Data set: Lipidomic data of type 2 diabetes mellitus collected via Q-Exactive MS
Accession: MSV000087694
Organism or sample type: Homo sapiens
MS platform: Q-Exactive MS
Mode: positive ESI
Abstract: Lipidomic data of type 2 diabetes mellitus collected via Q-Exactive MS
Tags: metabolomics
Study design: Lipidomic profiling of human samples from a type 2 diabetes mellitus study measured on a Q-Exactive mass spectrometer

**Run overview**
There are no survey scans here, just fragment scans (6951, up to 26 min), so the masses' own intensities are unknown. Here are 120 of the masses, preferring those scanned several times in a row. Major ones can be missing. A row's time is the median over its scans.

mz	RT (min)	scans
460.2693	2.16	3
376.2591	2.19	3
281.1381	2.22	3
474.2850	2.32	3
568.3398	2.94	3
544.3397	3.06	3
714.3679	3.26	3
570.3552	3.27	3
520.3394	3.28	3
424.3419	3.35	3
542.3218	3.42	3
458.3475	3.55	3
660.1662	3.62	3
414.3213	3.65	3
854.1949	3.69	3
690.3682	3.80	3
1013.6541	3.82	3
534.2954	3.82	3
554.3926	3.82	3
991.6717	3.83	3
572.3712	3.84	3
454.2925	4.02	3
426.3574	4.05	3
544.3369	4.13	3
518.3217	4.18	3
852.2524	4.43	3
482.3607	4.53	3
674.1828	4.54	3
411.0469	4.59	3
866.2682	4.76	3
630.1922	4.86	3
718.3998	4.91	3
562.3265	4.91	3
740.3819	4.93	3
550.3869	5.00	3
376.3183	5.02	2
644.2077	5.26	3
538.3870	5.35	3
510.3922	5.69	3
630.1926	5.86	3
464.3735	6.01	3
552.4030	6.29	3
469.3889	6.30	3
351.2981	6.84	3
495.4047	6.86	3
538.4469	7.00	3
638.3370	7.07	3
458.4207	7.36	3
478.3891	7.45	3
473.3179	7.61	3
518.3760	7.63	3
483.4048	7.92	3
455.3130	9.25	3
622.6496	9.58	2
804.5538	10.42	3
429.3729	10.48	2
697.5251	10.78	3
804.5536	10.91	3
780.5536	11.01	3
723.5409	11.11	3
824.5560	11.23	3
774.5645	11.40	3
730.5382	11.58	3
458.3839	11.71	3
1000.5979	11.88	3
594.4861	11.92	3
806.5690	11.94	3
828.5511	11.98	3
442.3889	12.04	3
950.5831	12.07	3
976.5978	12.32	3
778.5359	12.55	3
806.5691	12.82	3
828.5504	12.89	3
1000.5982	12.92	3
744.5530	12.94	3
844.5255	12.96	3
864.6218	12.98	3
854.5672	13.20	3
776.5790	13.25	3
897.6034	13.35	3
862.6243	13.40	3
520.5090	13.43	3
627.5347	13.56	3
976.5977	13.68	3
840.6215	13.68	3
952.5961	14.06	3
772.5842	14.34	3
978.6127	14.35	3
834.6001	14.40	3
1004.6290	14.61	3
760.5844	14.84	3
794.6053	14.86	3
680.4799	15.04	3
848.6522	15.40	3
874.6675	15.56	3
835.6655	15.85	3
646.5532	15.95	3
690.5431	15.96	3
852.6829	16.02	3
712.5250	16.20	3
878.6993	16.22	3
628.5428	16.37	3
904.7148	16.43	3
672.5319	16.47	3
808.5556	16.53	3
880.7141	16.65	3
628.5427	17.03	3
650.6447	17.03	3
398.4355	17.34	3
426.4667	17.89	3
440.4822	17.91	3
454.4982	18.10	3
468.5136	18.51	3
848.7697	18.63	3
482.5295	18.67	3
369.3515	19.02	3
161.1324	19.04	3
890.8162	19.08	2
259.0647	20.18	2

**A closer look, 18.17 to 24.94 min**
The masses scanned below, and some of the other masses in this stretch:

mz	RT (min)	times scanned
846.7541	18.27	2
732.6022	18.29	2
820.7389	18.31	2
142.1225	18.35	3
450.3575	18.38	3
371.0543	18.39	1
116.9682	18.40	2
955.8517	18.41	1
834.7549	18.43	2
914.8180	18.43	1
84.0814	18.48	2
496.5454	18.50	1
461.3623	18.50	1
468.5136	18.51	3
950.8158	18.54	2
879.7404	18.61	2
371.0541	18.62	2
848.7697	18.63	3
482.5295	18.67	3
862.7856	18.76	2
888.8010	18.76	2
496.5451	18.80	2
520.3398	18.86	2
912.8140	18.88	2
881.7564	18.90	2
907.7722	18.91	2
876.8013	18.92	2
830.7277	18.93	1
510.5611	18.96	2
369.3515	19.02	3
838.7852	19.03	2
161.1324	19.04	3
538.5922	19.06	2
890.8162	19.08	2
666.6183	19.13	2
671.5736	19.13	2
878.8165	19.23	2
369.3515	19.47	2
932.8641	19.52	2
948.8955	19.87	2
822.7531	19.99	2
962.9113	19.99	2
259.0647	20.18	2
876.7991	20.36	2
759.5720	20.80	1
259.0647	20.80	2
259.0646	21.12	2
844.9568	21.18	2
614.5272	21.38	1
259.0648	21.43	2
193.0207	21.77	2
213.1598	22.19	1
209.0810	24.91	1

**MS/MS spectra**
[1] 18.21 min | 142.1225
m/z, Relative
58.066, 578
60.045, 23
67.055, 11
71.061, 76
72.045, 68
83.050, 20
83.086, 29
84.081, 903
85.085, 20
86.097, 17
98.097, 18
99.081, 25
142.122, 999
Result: Ion C8H16NO+, likely [M+H]+ of C8H15NO; structure open. Confidence 0.72.
Peak formulas, by exact mass: 142.122 C8H16NO+ precursor; 84.081 C5H10N+; 72.045 C3H6NO+; 58.066 C3H8N+

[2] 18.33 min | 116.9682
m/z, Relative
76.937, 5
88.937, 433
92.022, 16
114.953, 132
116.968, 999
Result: Likely inorganic or metal-containing ion. Confidence 0.80.

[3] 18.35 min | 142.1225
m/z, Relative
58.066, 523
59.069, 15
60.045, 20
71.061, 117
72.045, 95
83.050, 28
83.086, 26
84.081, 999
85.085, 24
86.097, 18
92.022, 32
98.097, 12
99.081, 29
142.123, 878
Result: Ion C8H16NO+, likely [M+H]+ of C8H15NO; structure open. Confidence 0.72.
Peak formulas, by exact mass: 142.123 C8H16NO+ precursor; 84.081 C5H10N+; 72.045 C3H6NO+; 58.066 C3H8N+

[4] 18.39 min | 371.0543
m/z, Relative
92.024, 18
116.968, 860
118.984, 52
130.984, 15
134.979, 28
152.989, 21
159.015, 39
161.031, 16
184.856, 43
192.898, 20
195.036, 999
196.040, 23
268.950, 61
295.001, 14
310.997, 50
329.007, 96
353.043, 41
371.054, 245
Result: Likely metal adduct ion. Confidence 0.78.

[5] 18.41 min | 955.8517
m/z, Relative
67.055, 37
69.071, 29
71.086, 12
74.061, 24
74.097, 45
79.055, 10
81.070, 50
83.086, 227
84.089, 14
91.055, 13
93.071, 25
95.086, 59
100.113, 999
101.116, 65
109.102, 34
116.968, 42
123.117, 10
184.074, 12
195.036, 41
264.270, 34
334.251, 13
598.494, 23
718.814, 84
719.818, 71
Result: Composition C61H112NO6+; not identified further. Confidence 0.92. Class: Glycerolipids. The selected precursor is its M+1 isotope peak.

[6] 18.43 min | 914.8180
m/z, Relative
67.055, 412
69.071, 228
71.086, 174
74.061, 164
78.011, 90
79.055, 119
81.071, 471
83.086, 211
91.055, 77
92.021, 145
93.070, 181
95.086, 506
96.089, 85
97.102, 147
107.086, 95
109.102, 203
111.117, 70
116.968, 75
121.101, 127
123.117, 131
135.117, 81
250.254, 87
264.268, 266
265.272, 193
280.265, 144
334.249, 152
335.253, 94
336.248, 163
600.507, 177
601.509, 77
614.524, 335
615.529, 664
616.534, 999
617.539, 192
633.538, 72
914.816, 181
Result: Composition C58H108NO6+; not identified further.

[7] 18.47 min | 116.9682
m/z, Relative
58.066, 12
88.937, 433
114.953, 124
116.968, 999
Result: Likely inorganic or metal-containing ion. Confidence 0.80.

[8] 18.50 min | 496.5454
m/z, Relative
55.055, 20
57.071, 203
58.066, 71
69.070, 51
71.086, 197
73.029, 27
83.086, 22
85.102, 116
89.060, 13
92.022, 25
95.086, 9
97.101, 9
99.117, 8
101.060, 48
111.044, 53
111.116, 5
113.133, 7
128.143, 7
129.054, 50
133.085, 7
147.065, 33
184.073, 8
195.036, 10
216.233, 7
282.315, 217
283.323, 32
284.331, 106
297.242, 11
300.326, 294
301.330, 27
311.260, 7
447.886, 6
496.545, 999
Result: Composition C33H70NO+; not identified further.

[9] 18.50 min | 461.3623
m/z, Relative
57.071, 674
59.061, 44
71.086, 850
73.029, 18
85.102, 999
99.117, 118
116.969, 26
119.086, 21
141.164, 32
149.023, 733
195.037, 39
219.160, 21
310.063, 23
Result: [M+H]+ of C29H48O4; a weak lead is CC(C)CCCCCCCCOC(=O)c1ccccc1C(=O)OCCCCCCCC(C)C or something close to it. Confidence 0.51. Class: Benzene and substituted derivatives.
Chance of each structure for C29H48O4 [M+H]+: CC(C)CCCCCCCCOC(=O)c1ccccc1C(=O)OCCCCCCCC(C)C: 0.16; 1-O-decyl 2-O-undecyl benzene-1,2-dicarboxylate, CCCCCCCCCCCOC(=O)c1ccccc1C(=O)OCCCCCCCCCC: 0.08; CC(C)CCCCCCCCCCOC(=O)c1ccccc1C(=O)OCCCCCC(C)C: 0.05; 1-O-decyl 2-O-(9-methyldecyl) benzene-1,2-dicarboxylate, CCCCCCCCCCOC(=O)c1ccccc1C(=O)OCCCCCCCCC(C)C: 0.04; 2-O-(8-methylnonyl) 1-O-undecyl benzene-1,2-dicarboxylate, CCCCCCCCCCCOC(=O)c1ccccc1C(=O)OCCCCCCCC(C)C: 0.03; not listed: 0.64
Peak formulas, by exact mass: 149.023 C8H5O3+; 99.117 C7H15+; 85.102 C6H13+; 71.086 C5H11+; 57.071 C4H9+

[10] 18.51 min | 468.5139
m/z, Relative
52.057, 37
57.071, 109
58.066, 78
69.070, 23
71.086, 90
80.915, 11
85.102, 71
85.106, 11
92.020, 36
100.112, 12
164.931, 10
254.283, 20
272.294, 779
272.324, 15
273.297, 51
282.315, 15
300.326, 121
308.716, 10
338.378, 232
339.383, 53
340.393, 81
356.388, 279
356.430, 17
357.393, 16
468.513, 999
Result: Ion C31H66NO+, likely [M]+ of C31H66NO; structure open.

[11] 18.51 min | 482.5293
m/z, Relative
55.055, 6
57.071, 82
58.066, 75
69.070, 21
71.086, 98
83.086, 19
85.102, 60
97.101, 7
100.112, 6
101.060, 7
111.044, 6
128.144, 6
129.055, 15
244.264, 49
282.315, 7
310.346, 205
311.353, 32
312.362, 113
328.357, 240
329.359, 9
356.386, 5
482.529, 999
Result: Composition C32H68NO+; not identified further.

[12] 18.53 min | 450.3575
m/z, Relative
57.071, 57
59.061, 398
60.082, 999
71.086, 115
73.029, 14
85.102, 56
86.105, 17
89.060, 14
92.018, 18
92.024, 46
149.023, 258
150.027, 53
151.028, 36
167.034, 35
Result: Best ion formula, uncertain: C27H48NO4+. Another ion of the same compound would help confirm this. Confidence 0.62.
Peak formulas, by exact mass: 149.023 C8H5O3+; 85.102 C6H13+; 71.086 C5H11+; 57.071 C4H9+

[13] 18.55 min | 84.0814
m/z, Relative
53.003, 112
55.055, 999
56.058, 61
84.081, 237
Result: Best ion formula, uncertain: C5H10N+. Confidence 0.85.
Peak formulas, by exact mass: 84.081 C5H10N+ precursor; 55.055 C4H7+

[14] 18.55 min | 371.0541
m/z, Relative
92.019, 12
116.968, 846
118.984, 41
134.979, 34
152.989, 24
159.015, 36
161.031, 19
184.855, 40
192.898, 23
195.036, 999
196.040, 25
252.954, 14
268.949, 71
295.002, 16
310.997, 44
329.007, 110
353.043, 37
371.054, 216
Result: Likely metal adduct ion. Confidence 0.78.

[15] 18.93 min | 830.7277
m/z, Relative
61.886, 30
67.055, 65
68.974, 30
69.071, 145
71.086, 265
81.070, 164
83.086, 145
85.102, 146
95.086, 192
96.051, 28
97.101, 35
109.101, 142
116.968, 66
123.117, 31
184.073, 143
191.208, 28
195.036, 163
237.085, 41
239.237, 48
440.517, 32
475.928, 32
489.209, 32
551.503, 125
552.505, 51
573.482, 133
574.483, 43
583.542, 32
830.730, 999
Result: Low-mass fragments fit 123.117 C9H15+, 109.101 C8H13+, 97.101 C7H13+, 95.086 C7H11+, 85.102 C6H13+, 83.086 C6H11+, 81.070 C6H9+, 71.086 C5H11+, 69.071 C5H9+, 67.055 C5H7+. Formula: undetermined. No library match.

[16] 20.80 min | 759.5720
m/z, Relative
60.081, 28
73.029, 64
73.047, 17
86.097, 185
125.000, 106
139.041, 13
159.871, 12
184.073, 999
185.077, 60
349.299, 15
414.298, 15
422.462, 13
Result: Probably PC 34:2, C42H80NO8P, as [M+H]+. The selected precursor is its M+1 isotope peak. Confidence 0.77.

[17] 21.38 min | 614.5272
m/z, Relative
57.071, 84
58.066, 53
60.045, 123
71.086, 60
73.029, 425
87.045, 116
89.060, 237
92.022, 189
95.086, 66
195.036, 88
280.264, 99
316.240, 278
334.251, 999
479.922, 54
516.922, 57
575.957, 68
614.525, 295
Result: Low-mass fragments fit 95.086 C7H11+, 89.060 C4H9O2+, 87.045 C4H7O2+, 73.029 C3H5O2+, 71.086 C5H11+. Formula candidates: C36H73NO4P+ 0.33. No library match.

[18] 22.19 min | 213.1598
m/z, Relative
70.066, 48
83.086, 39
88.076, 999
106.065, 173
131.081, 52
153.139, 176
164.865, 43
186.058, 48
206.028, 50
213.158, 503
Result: Neutral losses: C2H4O2 to 153.139. Formula candidates: C11H21N2O2+ 0.81. If C11H21N2O2+: fragments: 153.139 C9H17N2+, 106.065 C7H8N+, 88.076 C4H10NO+, 70.066 C4H8N+. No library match.

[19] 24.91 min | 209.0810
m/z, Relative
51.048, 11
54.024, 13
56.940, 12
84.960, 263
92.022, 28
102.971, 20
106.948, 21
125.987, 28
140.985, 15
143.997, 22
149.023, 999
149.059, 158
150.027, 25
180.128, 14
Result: Best ion formula, uncertain: C11H13O4+. This spectrum alone may not be enough to confirm it. Confidence 0.83.
Chance of each structure for C11H12O4 [M+H]+: 2-propoxycarbonylbenzoic acid, CCCOC(=O)c1ccccc1C(=O)O: 0.15; not listed: 0.85
Peak formulas, by exact mass: 149.059 C9H9O2+; 149.023 C8H5O3+

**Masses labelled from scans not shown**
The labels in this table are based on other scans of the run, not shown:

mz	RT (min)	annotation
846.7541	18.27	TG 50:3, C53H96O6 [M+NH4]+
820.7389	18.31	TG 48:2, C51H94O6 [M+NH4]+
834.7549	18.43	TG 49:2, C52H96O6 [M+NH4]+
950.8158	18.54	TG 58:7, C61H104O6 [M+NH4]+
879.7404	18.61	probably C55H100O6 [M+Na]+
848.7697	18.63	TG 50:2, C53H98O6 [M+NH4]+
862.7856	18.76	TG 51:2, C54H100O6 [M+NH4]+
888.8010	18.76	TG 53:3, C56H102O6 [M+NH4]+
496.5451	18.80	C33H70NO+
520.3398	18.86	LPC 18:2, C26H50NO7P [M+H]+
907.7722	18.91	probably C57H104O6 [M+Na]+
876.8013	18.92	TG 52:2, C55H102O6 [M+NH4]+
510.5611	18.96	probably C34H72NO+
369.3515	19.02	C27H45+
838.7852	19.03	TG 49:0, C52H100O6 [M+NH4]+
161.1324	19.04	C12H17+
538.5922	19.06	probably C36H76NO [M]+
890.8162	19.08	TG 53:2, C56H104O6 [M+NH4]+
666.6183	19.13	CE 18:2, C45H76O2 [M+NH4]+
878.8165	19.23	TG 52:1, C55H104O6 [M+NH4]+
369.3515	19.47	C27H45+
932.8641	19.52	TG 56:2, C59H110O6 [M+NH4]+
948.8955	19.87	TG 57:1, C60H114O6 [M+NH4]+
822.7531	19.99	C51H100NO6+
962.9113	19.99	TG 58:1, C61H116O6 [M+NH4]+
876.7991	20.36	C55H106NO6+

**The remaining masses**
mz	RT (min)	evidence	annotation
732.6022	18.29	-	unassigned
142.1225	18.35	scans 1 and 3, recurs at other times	probably C8H15NO [M+H]+ (perhaps background, or a peak's tail)
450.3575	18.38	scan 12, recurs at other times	tentatively C27H48NO4+ (perhaps background, or a peak's tail)
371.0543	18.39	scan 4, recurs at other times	probably a metal adduct ion (perhaps background, or a peak's tail)
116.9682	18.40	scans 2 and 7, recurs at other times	probably an inorganic or metal-containing ion (perhaps background, or a peak's tail)
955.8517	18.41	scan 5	perhaps an isotope peak of C61H112NO6+
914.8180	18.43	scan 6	probably C58H108NO6+
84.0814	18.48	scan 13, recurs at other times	tentatively C5H10N+ (perhaps background, or a peak's tail)
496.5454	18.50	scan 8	probably C33H70NO+
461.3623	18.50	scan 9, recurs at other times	tentatively CC(C)CCCCCCCCOC(=O)c1ccccc1C(=O)OCCCCCCCC(C)C or an isomer, C29H48O4 [M+H]+, usually a lab contaminant (perhaps background, or a peak's tail)
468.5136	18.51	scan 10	probably C31H66NO [M]+
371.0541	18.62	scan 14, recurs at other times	probably a metal adduct ion (perhaps background, or a peak's tail)
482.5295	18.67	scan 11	probably C32H68NO+
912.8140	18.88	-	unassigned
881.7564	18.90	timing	probably [M+Na]+ of the molecule that gives 876.8013 (TG 52:2)
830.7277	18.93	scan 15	unassigned
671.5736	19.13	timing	probably [M+Na]+ of the molecule that gives 666.6183 (CE 18:2)
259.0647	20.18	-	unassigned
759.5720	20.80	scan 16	perhaps an isotope peak of C42H81NO8P+
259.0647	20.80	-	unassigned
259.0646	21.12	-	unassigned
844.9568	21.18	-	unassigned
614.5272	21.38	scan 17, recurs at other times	unassigned (perhaps background, or a peak's tail)
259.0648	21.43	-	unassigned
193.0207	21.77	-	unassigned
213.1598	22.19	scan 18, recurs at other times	unassigned (perhaps background, or a peak's tail)
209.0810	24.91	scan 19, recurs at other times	tentatively C11H13O4+ (perhaps background, or a peak's tail)

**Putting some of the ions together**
- At 18.92 min, 2 masses probably come from one molecule, TG 52:2 (C55H102O6): 876.8013 [M+NH4]+ and 881.7564 [M+Na]+.
- At 19.13 min, 2 masses probably come from one molecule, CE 18:2 (C45H76O2): 666.6183 [M+NH4]+ and 671.5736 [M+Na]+.